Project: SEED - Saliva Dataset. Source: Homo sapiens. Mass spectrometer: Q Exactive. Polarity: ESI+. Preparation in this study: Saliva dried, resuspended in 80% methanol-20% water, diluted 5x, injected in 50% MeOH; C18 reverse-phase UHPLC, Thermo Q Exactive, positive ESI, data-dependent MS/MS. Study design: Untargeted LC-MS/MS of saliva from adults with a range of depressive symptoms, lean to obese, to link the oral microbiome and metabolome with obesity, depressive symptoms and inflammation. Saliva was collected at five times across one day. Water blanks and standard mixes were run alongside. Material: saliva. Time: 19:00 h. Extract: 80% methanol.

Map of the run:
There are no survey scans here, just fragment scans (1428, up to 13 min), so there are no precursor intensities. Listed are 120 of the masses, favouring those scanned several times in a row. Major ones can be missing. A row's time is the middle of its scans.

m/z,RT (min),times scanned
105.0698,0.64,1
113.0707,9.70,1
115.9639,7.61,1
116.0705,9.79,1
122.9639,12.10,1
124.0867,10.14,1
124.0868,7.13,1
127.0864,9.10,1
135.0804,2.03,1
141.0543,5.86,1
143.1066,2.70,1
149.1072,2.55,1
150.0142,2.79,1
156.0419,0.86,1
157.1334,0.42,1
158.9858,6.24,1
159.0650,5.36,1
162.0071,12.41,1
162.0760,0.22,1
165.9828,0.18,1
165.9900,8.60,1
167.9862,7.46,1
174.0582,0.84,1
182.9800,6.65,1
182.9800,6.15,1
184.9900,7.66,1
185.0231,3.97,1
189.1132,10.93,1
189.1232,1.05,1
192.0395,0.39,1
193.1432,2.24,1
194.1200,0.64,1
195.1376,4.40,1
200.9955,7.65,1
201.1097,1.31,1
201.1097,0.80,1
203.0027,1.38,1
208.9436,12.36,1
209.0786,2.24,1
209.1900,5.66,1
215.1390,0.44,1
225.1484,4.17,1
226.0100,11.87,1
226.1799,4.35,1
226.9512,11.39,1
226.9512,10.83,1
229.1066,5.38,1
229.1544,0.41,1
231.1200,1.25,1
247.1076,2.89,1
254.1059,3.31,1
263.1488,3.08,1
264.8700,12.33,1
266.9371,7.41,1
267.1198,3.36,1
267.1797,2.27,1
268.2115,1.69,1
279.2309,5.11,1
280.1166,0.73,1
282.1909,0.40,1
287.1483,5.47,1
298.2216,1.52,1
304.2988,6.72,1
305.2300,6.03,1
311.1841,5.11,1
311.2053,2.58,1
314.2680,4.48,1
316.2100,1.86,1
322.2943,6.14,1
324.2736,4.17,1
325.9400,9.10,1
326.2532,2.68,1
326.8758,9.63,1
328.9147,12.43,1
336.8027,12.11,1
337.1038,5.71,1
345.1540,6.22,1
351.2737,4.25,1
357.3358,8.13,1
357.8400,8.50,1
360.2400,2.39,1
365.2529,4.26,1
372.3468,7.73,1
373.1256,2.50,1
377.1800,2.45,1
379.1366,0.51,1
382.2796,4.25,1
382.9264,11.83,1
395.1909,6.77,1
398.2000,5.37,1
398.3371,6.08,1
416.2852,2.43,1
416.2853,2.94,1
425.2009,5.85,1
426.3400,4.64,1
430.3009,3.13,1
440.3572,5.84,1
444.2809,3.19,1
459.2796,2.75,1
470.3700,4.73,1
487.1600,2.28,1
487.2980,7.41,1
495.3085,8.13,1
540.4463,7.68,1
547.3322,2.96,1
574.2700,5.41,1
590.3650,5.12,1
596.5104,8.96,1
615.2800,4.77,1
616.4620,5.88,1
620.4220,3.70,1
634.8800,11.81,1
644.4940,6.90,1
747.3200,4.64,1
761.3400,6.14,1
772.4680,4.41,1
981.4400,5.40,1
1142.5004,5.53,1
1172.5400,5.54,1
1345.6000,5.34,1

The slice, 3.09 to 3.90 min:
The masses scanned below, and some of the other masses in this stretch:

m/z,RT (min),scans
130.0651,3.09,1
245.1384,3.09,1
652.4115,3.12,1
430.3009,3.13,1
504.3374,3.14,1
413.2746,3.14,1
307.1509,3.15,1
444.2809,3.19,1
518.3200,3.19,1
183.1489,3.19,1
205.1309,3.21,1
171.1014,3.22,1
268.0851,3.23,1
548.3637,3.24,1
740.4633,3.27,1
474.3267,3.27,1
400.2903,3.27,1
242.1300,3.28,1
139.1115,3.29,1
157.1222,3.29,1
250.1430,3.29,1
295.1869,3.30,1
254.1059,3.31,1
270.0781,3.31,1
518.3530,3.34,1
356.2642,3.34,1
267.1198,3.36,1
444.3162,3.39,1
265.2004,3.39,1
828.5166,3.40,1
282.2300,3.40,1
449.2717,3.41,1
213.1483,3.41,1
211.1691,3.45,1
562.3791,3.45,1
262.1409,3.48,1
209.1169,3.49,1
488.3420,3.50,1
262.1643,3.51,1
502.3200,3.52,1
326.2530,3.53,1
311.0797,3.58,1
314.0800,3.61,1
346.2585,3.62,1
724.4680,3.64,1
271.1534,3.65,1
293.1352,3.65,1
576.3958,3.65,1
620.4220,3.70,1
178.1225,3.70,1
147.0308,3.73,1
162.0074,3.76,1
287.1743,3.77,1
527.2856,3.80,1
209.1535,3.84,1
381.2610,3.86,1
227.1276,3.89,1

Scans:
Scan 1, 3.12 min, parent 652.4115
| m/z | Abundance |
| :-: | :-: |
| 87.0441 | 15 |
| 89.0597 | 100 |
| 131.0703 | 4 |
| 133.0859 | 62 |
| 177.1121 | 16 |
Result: Formula C28H58O15, ion [M+NH4]+. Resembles HO-PEG14-OH (C(COCCOCCOCCOCCOCCO)OCCOCCOCCOCCOCCOCCOCCOCCO) but not peak for peak; possibly an isomer.
Assigned peaks:
87.0441: C4H7O2+
89.0597: C4H9O2+
131.0703: C6H11O3+
133.0859: C6H13O3+
177.1121: C8H17O4+

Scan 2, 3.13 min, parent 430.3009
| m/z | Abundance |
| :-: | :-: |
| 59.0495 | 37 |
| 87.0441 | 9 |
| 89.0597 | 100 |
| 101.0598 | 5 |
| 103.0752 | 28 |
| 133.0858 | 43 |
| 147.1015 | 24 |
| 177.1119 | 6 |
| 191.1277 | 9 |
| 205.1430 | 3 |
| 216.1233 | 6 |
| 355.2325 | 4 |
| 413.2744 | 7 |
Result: C19H44NO9+; most likely C19H40O9 as [M+NH4]+. No structure assigned. Likely class: Organooxygen compounds.
Assigned peaks:
59.0495: C3H7O+
87.0441: C4H7O2+
89.0597: C4H9O2+
101.0598: C5H9O2+
103.0752: C5H11O2+
133.0858: C6H13O3+
147.1015: C7H15O3+
177.1119: C8H17O4+
191.1277: C9H19O4+
216.1233: C10H18NO4+
413.2744: C19H41O9+ loss of NH3

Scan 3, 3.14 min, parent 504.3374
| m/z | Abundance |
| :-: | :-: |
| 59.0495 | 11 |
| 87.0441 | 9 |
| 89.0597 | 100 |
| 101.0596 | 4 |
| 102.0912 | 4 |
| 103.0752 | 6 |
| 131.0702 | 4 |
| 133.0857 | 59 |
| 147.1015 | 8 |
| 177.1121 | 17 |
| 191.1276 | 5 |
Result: C22H50NO11+; most likely C22H46O11 as [M+NH4]+. No structure assigned.
Chance of each structure for C22H46O11 [M+NH4]+:
CC(O)COC(C)COCCOCCOCCOCCOCCOCCOCCOCCO (in silico), p=0.08
COCCOCCOCCOCCOCCOCCOCCOCCOCCOCCOC, p=0.08
COCCOCCOCCOCCOCCOCCOCCOCCOCCOCCCO, p=0.03
something else, p=0.81
Assigned peaks:
59.0495: C3H7O+
87.0441: C4H7O2+
89.0597: C4H9O2+
101.0596: C5H9O2+
103.0752: C5H11O2+
133.0857: C6H13O3+
147.1015: C7H15O3+
177.1121: C8H17O4+
191.1276: C9H19O4+

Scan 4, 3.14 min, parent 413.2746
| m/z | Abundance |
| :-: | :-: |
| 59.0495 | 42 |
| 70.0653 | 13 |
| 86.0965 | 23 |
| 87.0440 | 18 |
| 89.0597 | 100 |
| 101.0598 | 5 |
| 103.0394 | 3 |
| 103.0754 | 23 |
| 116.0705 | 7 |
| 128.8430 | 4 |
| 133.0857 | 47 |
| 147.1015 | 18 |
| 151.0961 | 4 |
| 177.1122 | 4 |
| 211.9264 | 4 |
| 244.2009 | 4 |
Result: Comes out with scan 2, and the two masses fit one molecule, C19H40O9, as [M+NH4]+ there and [M+H]+ here. Going by this scan only: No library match. No formula scored well. By mass alone: 147.1015 C7H15O3+, 133.0857 C6H13O3+, 116.0705 C5H10NO2+, 103.0754 C5H11O2+, 89.0597 C4H9O2+, 87.0440 C4H7O2+, 86.0965 C5H12N+, 70.0653 C4H8N+, 59.0495 C3H7O+.

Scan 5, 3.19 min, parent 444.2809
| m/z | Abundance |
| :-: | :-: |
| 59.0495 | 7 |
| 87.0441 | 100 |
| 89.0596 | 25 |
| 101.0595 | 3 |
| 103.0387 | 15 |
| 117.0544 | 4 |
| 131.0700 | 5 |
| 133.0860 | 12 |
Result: C19H42NO10+; most likely C19H38O10 as [M+NH4]+. No structure assigned.
Chance of each structure for C19H38O10 [M+NH4]+:
CCOC(=O)CCOCCOCCOCCOCCOCCOCCOCCO, p=0.08
COCCOCCOCCOCCOCCOCCOCCOCCOC(C)=O, p=0.03
CCOC(=O)COCCOCCOCCOCCOCCOCCOCCOC, p=0.03
OCCOCCOCCOCCOCCOCCOCCOCCOCC1CO1, p=0.03
something else, p=0.83
Assigned peaks:
59.0495: C3H7O+
87.0441: C4H7O2+
89.0596: C4H9O2+
103.0387: C4H7O3+
131.0700: C6H11O3+
133.0860: C6H13O3+

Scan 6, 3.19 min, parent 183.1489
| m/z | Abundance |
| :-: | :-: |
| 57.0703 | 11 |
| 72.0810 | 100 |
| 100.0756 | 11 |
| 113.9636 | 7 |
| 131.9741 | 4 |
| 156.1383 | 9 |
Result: C10H19N2O+; most likely C10H18N2O as [M+H]+. No structure assigned.
Assigned peaks:
57.0703: C4H9+
72.0810: C4H10N+
100.0756: C5H10NO+ loss of C5H9N
156.1383: C9H18NO+ loss of HCN

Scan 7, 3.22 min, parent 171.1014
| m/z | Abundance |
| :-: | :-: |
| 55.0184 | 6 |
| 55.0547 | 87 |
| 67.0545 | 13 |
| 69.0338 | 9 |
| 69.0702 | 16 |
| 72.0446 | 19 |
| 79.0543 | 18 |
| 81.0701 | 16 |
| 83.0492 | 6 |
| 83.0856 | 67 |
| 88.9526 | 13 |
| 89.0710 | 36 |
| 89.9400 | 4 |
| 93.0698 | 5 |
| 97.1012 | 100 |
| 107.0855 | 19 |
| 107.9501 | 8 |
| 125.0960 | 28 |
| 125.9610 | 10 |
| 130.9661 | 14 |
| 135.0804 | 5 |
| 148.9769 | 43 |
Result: The ion is C9H15O3+. Likely class: Lactones.
Assigned peaks:
55.0184: C3H3O+
55.0547: C4H7+
67.0545: C5H7+
69.0338: C4H5O+
69.0702: C5H9+
79.0543: C6H7+ loss of C3H8O3
81.0701: C6H9+ loss of C3H6O3
83.0492: C5H7O+ loss of C4H8O2
83.0856: C6H11+ loss of C3H4O3
93.0698: C7H9+ loss of C2H6O3
97.1012: C7H13+ loss of C2H2O3
107.0855: C8H11+ loss of CH2O2 + H2O
125.0960: C8H13O+ loss of CH2O2
135.0804: C9H11O+ loss of 2 H2O

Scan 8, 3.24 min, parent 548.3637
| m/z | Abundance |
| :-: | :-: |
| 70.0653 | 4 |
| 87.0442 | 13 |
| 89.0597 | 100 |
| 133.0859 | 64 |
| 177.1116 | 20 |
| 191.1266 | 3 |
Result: C24H54NO12+; most likely C24H50O12 as [M+NH4]+. No structure assigned. Likely class: Organooxygen compounds.
Chance of each structure for C24H50O12 [M+NH4]+:
CCOCCOCCOCCOCCOCCOCCOCCOCCOCCOCCOCCO (in silico), p=0.13
something else, p=0.87
Assigned peaks:
87.0442: C4H7O2+
89.0597: C4H9O2+
133.0859: C6H13O3+
177.1116: C8H17O4+

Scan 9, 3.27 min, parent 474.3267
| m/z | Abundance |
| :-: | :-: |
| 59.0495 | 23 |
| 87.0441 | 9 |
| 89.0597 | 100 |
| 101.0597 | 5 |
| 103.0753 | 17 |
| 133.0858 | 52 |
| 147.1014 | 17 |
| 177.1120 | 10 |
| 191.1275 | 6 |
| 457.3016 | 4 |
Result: C21H48NO10+; most likely C21H44O10 as [M+NH4]+. No structure assigned. Likely class: Organooxygen compounds.
Chance of each structure for C21H44O10 [M+NH4]+:
CCOCCOCCOCCOCCOCCOCCOCCOCCOCCOC, p=0.12
something else, p=0.88
Assigned peaks:
59.0495: C3H7O+
87.0441: C4H7O2+
89.0597: C4H9O2+
101.0597: C5H9O2+
103.0753: C5H11O2+
133.0858: C6H13O3+
147.1014: C7H15O3+
177.1120: C8H17O4+
191.1275: C9H19O4+
457.3016: C21H45O10+ loss of NH3

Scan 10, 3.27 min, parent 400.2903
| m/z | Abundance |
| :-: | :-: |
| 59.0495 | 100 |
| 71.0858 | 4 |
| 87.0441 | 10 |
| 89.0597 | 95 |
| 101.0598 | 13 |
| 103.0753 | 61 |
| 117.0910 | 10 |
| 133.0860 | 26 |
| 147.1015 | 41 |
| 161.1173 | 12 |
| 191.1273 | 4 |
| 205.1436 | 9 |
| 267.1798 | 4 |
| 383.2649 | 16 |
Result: C18H42NO8+; most likely C18H38O8 as [M+NH4]+. No structure assigned. Likely class: Organooxygen compounds.
Assigned peaks:
59.0495: C3H7O+
87.0441: C4H7O2+
89.0597: C4H9O2+
101.0598: C5H9O2+
103.0753: C5H11O2+
117.0910: C6H13O2+
133.0860: C6H13O3+
147.1015: C7H15O3+
161.1173: C8H17O3+
191.1273: C9H19O4+
205.1436: C10H21O4+
383.2649: C18H39O8+ loss of NH3

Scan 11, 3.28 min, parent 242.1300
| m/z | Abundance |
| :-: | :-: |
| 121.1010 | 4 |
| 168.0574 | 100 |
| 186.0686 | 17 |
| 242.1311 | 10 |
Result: C13H20ClNO, seen as [M+H]+; assigned to threo-Dihydrobupropion, CC(NC(C)(C)C)C(O)c1cccc(Cl)c1. Likely class: Benzene and substituted derivatives.
Chance of each structure for C13H20ClNO [M+H]+:
threo-Dihydrobupropion, CC(NC(C)(C)C)C(O)c1cccc(Cl)c1, p=0.92
something else, p=0.08
Assigned peaks:
168.0574: C9H11ClN+ loss of C4H10O
186.0686: C9H13ClNO+ (*NC(C)C(O)c1cccc(Cl)c1)
242.1311: C13H21ClNO+ precursor

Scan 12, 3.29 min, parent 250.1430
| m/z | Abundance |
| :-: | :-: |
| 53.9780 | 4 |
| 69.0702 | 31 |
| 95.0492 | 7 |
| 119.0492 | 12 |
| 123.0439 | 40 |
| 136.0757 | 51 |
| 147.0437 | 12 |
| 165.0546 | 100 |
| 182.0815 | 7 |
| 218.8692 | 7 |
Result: The ion is C14H20NO3+.
Assigned peaks:
69.0702: C5H9+
95.0492: C6H7O+
119.0492: C8H7O+
123.0439: C7H7O2+
136.0757: C8H10NO+
147.0437: C9H7O2+
165.0546: C9H9O3+ loss of C5H11N
182.0815: C9H12NO3+ loss of C5H8

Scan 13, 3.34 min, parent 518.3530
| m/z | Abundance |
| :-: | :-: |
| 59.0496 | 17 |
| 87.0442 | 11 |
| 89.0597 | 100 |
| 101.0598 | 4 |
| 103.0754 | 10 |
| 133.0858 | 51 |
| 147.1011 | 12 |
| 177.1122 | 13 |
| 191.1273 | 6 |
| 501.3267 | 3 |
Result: C23H52NO11+; most likely C23H48O11 as [M+NH4]+. No structure assigned.
Assigned peaks:
59.0496: C3H7O+
87.0442: C4H7O2+
89.0597: C4H9O2+
101.0598: C5H9O2+
103.0754: C5H11O2+
133.0858: C6H13O3+
147.1011: C7H15O3+
177.1122: C8H17O4+
191.1273: C9H19O4+

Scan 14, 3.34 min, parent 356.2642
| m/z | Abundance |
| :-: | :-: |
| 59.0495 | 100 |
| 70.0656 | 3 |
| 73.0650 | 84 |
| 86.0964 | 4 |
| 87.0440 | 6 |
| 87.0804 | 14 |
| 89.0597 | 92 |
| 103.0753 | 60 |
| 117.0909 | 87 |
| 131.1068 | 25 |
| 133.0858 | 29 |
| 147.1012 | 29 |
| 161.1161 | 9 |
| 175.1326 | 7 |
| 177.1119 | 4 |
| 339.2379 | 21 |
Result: C16H38NO7+; most likely C16H34O7 as [M+NH4]+. No structure assigned. Likely class: Organooxygen compounds.
Assigned peaks:
59.0495: C3H7O+
73.0650: C4H9O+
87.0440: C4H7O2+
87.0804: C5H11O+
89.0597: C4H9O2+
103.0753: C5H11O2+
117.0909: C6H13O2+
131.1068: C7H15O2+
133.0858: C6H13O3+
147.1012: C7H15O3+
175.1326: C9H19O3+
177.1119: C8H17O4+
339.2379: C16H35O7+ loss of NH3

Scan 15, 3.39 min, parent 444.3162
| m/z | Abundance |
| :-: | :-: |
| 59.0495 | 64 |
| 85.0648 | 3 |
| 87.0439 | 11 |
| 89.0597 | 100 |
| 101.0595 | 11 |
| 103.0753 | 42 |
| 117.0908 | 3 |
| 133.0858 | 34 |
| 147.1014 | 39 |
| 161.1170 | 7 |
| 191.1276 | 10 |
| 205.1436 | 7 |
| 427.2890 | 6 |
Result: C20H46NO9+; most likely C20H42O9 as [M+NH4]+. No structure assigned. Likely class: Organooxygen compounds.
Assigned peaks:
59.0495: C3H7O+
87.0439: C4H7O2+
89.0597: C4H9O2+
101.0595: C5H9O2+
103.0753: C5H11O2+
133.0858: C6H13O3+
147.1014: C7H15O3+
161.1170: C8H17O3+
191.1276: C9H19O4+
205.1436: C10H21O4+
427.2890: C20H43O9+ loss of NH3

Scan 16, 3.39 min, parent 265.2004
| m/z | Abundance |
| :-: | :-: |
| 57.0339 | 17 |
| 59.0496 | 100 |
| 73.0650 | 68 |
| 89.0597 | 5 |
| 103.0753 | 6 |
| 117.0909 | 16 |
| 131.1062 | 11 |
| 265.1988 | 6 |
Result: The ion is C13H29O5+. Likely class: Organooxygen compounds.
Assigned peaks:
57.0339: C3H5O+
59.0496: C3H7O+
73.0650: C4H9O+
89.0597: C4H9O2+
103.0753: C5H11O2+
117.0909: C6H13O2+
131.1062: C7H15O2+
265.1988: C13H29O5+ precursor

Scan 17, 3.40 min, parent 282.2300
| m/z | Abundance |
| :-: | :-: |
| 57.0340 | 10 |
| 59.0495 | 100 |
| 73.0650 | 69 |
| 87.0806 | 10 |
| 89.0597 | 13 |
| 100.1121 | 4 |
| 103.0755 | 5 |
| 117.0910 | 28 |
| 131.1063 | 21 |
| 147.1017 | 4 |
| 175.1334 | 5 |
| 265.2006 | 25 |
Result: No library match. No formula scored well. By mass alone: 73.0650 C4H9O+, 59.0495 C3H7O+, 57.0340 C3H5O+.

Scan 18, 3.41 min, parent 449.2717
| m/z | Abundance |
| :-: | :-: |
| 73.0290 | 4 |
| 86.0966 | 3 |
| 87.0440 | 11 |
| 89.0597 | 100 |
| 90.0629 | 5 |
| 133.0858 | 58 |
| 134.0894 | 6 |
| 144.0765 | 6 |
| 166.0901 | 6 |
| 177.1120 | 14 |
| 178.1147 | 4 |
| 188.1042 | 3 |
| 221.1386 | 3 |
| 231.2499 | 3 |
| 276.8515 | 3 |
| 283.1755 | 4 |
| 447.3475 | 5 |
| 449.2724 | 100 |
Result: Elutes with scan 15, and together they fit one molecule, C20H42O9, as [M+NH4]+ there and [M+Na]+ here. That would make the ion C20H42NaO9+.
Assigned peaks:
87.0440: C4H7O2+
89.0597: C4H9O2+
133.0858: C6H13O3+
177.1120: C8H17O4+
283.1755: C12H27O7+
449.2724: C20H42NaO9+ precursor

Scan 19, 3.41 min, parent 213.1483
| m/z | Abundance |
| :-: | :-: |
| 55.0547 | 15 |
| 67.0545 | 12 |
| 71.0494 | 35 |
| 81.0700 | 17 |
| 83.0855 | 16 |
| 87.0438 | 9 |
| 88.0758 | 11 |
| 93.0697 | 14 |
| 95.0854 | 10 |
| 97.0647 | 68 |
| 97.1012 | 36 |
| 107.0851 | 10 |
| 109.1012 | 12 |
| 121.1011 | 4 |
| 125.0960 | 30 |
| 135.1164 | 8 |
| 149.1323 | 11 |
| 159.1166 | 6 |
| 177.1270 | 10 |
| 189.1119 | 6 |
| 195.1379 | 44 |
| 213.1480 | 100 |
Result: The ion is C12H21O3+.
Assigned peaks:
55.0547: C4H7+
67.0545: C5H7+
71.0494: C4H7O+
81.0700: C6H9+
83.0855: C6H11+
87.0438: C4H7O2+
93.0697: C7H9+
95.0854: C7H11+
97.0647: C6H9O+
97.1012: C7H13+
107.0851: C8H11+
109.1012: C8H13+
121.1011: C9H13+ loss of C3H8O3
125.0960: C8H13O+ loss of C4H8O2
135.1164: C10H15+ loss of C2H6O3
149.1323: C11H17+ loss of CH2O2 + H2O
159.1166: C12H15+ loss of 3 H2O
177.1270: C12H17O+ loss of 2 H2O
195.1379: C12H19O2+ loss of H2O
213.1480: C12H21O3+ precursor

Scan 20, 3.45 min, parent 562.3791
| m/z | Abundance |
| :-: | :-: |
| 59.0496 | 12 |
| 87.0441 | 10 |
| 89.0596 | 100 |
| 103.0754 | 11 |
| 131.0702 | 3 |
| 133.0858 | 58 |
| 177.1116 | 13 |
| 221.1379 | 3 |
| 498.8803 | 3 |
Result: C25H56NO12+; most likely C25H52O12 as [M+NH4]+. No structure assigned. Likely class: Organooxygen compounds.
Chance of each structure for C25H52O12 [M+NH4]+:
CC(C)OCCOCCOCCOCCOCCOCCOCCOCCOCCOCCOCCO, p=0.06
CCOCCOCCOCCOCCOCCOCCOCCOCCOCCOCCOCCOC, p=0.05
CC(COCCOCCOCCOCCOCCO)OCC(C)OCC(C)OCCOCCOCCO (in silico), p=0.04
something else, p=0.85
Assigned peaks:
59.0496: C3H7O+
87.0441: C4H7O2+
89.0596: C4H9O2+
103.0754: C5H11O2+
133.0858: C6H13O3+
177.1116: C8H17O4+

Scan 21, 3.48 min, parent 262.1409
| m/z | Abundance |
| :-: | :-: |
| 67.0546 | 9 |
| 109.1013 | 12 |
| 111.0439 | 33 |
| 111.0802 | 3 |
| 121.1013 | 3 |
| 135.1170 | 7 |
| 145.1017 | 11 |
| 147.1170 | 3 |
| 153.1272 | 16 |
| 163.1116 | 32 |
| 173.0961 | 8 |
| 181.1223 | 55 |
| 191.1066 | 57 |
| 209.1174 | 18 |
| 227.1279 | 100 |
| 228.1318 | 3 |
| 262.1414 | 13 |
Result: Tentative composition C13H21NNaO3+. This ion alone may not settle the call.
Assigned peaks:
67.0546: C5H7+
109.1013: C8H13+
111.0439: C6H7O2+
135.1170: C10H15+
145.1017: C11H13+
153.1272: C10H17O+
163.1116: C11H15O+ loss of C2H6NNaO2
173.0961: C12H13O+
181.1223: C11H17O2+ loss of C2H4NNaO
191.1066: C12H15O2+
209.1174: C12H17O3+ loss of CH4NNa
262.1414: C13H21NNaO3+ precursor

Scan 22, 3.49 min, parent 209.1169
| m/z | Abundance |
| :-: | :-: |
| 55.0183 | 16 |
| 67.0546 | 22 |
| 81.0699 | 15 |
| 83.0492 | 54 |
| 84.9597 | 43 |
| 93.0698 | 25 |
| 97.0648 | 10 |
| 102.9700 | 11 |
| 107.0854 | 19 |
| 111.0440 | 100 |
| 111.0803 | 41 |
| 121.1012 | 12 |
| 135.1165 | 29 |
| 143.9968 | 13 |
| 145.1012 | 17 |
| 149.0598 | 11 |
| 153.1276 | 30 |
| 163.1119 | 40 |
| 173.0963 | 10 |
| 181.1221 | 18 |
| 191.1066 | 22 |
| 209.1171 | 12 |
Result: The ion is C12H17O3+. Possibly formed in the source.
Assigned peaks:
55.0183: C3H3O+
67.0546: C5H7+
81.0699: C6H9+
83.0492: C5H7O+
93.0698: C7H9+
97.0648: C6H9O+
107.0854: C8H11+
111.0440: C6H7O2+ loss of C6H10O
111.0803: C7H11O+ loss of C5H6O2
121.1012: C9H13+ loss of C3H4O3
135.1165: C10H15+ loss of C2H2O3
145.1012: C11H13+ loss of CH2O2 + H2O
149.0598: C9H9O2+ loss of C3H8O
153.1276: C10H17O+ loss of C2O2
163.1119: C11H15O+ loss of CH2O2
173.0963: C12H13O+ loss of 2 H2O
181.1221: C11H17O2+ loss of CO
191.1066: C12H15O2+ loss of H2O
209.1171: C12H17O3+ precursor

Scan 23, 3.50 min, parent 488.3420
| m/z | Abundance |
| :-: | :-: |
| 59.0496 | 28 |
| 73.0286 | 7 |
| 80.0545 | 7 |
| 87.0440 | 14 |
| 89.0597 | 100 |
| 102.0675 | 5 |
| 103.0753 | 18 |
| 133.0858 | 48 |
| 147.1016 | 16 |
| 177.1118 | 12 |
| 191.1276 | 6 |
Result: C22H50NO10+; most likely C22H46O10 as [M+NH4]+. No structure assigned. Likely class: Organooxygen compounds.
Chance of each structure for C22H46O10 [M+NH4]+:
CCCOCCOCCOCCOCCOCCOCCOCCOCCOCCOC, p=0.28
COCCOCCOCCOCCOCCOCCOCCOCCOCCOC(C)C, p=0.11
something else, p=0.61
Assigned peaks:
59.0496: C3H7O+
73.0286: C3H5O2+
87.0440: C4H7O2+
89.0597: C4H9O2+
103.0753: C5H11O2+
133.0858: C6H13O3+
147.1016: C7H15O3+
177.1118: C8H17O4+
191.1276: C9H19O4+

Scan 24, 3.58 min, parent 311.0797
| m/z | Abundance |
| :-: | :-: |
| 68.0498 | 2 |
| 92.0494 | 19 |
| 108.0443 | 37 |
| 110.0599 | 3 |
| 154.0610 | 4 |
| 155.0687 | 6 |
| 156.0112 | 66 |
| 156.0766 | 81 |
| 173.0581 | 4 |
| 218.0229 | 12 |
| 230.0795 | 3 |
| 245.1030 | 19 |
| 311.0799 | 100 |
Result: Neutral formula C12H14N4O4S ([M+H]+); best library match Sulfadimethoxine, SMILES COc1cc(NS(=O)(=O)c2ccc(N)cc2)nc(OC)n1. Ambiguous: Sulfadoxine (COc1ncnc(NS(=O)(=O)c2ccc(N)cc2)c1OC) fits too.
Assigned peaks:
92.0494: C6H6N+
108.0443: C6H6NO+
110.0599: C6H8NO+
154.0610: C6H8N3O2+
156.0112: C6H6NO2S+
156.0766: C6H10N3O2+
218.0229: C6H8N3O4S+ loss of C6H7N
245.1030: C12H13N4O2+ loss of H2O2S
311.0799: C12H15N4O4S+ precursor

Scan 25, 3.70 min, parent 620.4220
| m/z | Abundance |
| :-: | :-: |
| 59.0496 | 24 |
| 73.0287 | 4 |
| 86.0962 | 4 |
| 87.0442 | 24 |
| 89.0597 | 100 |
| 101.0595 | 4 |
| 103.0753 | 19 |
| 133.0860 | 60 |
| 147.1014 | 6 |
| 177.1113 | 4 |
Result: C28H62NO13+; most likely C28H58O13 as [M+NH4]+. No structure assigned.
Chance of each structure for C28H58O13 [M+NH4]+:
COCCOCCOCCOCCOCCOCCOCCOCCOCCOCCOCCOCCOC(C)C, p=0.10
something else, p=0.90
Assigned peaks:
59.0496: C3H7O+
87.0442: C4H7O2+
89.0597: C4H9O2+
103.0753: C5H11O2+
133.0860: C6H13O3+
147.1014: C7H15O3+
177.1113: C8H17O4+

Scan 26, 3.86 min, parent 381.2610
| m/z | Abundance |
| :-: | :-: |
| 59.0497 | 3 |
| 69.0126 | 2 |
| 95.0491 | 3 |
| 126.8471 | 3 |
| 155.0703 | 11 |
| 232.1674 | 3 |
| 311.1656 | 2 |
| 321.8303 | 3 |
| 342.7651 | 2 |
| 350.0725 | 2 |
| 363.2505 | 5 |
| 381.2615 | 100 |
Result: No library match. Ranked ion formulas (unconfirmed): C20H38NaO5+, score 0.29. Mass differences fit H2O to 363.2505. By mass alone: 155.0703 C8H11O3+, 95.0491 C6H7O+, 59.0497 C3H7O+.

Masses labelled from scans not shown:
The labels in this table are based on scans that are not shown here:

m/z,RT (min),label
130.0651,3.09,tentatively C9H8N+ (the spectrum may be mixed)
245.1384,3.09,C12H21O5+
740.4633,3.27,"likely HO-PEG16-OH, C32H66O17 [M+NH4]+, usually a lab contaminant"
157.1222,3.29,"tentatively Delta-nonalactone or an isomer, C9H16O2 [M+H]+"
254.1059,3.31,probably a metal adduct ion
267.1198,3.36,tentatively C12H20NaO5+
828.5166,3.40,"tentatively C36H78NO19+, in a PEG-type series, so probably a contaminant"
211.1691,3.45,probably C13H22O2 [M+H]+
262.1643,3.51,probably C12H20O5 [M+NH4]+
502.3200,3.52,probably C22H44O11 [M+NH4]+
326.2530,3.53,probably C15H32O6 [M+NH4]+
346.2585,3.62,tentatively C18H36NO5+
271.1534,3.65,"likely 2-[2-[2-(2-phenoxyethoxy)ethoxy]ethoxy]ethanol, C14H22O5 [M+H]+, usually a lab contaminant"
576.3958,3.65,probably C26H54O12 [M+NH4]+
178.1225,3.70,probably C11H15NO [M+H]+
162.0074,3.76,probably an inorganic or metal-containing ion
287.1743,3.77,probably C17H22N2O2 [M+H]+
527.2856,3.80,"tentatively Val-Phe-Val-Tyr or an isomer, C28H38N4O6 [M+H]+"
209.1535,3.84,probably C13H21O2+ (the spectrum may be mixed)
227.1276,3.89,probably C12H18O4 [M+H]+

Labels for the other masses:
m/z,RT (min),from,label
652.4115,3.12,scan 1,"tentatively HO-PEG14-OH or an isomer, C28H58O15 [M+NH4]+, usually a lab contaminant"
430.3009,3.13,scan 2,"probably C19H40O9 [M+NH4]+, in a PEG-type series, so probably a contaminant"
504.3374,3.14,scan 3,"probably C22H46O11 [M+NH4]+, in a PEG-type series, so probably a contaminant"
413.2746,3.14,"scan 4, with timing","probably [M+H]+ of the molecule that gives 430.3009 (C19H40O9), in a PEG-type series, so probably a contaminant"
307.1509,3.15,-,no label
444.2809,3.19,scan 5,probably C19H38O10 [M+NH4]+
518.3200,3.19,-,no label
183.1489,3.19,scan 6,probably C10H18N2O [M+H]+
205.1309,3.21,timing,probably [M+Na]+ of the molecule that gives 183.1489 (C10H18N2O)
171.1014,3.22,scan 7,C9H15O3+
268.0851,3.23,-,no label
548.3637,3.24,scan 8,"probably C24H50O12 [M+NH4]+, in a PEG-type series, so probably a contaminant"
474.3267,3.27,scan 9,"probably C21H44O10 [M+NH4]+, in a PEG-type series, so probably a contaminant"
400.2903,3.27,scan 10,"probably C18H38O8 [M+NH4]+, in a PEG-type series, so probably a contaminant"
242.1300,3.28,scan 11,"threo-Dihydrobupropion, C13H20ClNO [M+H]+"
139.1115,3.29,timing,probably [M+H-H2O]+ of the molecule that gives 157.1222 (tentatively Delta-nonalactone or an isomer)
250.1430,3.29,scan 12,C14H20NO3+
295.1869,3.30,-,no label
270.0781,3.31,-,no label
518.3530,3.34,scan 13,"probably C23H48O11 [M+NH4]+, in a PEG-type series, so probably a contaminant"
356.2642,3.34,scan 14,"probably C16H34O7 [M+NH4]+, in a PEG-type series, so probably a contaminant"
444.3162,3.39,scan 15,"probably C20H42O9 [M+NH4]+, in a PEG-type series, so probably a contaminant"
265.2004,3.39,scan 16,C13H29O5+
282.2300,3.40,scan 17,no label
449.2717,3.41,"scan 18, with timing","probably [M+Na]+ of the molecule that gives 444.3162 (C20H42O9), in a PEG-type series, so probably a contaminant"
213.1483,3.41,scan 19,C12H21O3+
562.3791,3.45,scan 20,"probably C25H52O12 [M+NH4]+, in a PEG-type series, so probably a contaminant"
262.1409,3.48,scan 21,tentatively C13H21NNaO3+
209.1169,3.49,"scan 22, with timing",probably [M+H-2H2O]+ of the molecule that gives 262.1643 (C12H20O5)
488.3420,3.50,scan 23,"probably C22H46O10 [M+NH4]+, in a PEG-type series, so probably a contaminant"
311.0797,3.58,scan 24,"putatively Sulfadimethoxine or an isomer, C12H14N4O4S [M+H]+, often an added standard"
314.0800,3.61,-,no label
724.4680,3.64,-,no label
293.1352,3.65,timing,"probably [M+Na]+ of the molecule that gives 271.1534 (C14H22O5), usually a lab contaminant"
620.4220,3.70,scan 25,probably C28H58O13 [M+NH4]+
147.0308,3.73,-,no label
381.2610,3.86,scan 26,no label

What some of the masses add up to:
- At 3.13 min, 2 masses probably come from one molecule, C19H40O9, in a PEG-type series, so probably a contaminant: 430.3009 [M+NH4]+ and 413.2746 [M+H]+.
- At 3.19 min, 2 masses probably come from one molecule, C10H18N2O: 183.1489 [M+H]+ and 205.1309 [M+Na]+.
- At 3.29 min, 2 masses probably come from one molecule, tentatively Delta-nonalactone or an isomer (C9H16O2): 157.1222 [M+H]+ and 139.1115 [M+H-H2O]+.
- At 3.39 min, 2 masses probably come from one molecule, C20H42O9, in a PEG-type series, so probably a contaminant: 444.3162 [M+NH4]+ and 449.2717 [M+Na]+.
- At 3.51 min, 2 masses probably come from one molecule, C12H20O5: 262.1643 [M+NH4]+ and 209.1169 [M+H-2H2O]+.
- At 3.65 min, 2 masses probably come from one molecule, likely 2-[2-[2-(2-phenoxyethoxy)ethoxy]ethoxy]ethanol (C14H22O5), usually a lab contaminant: 271.1534 [M+H]+ and 293.1352 [M+Na]+.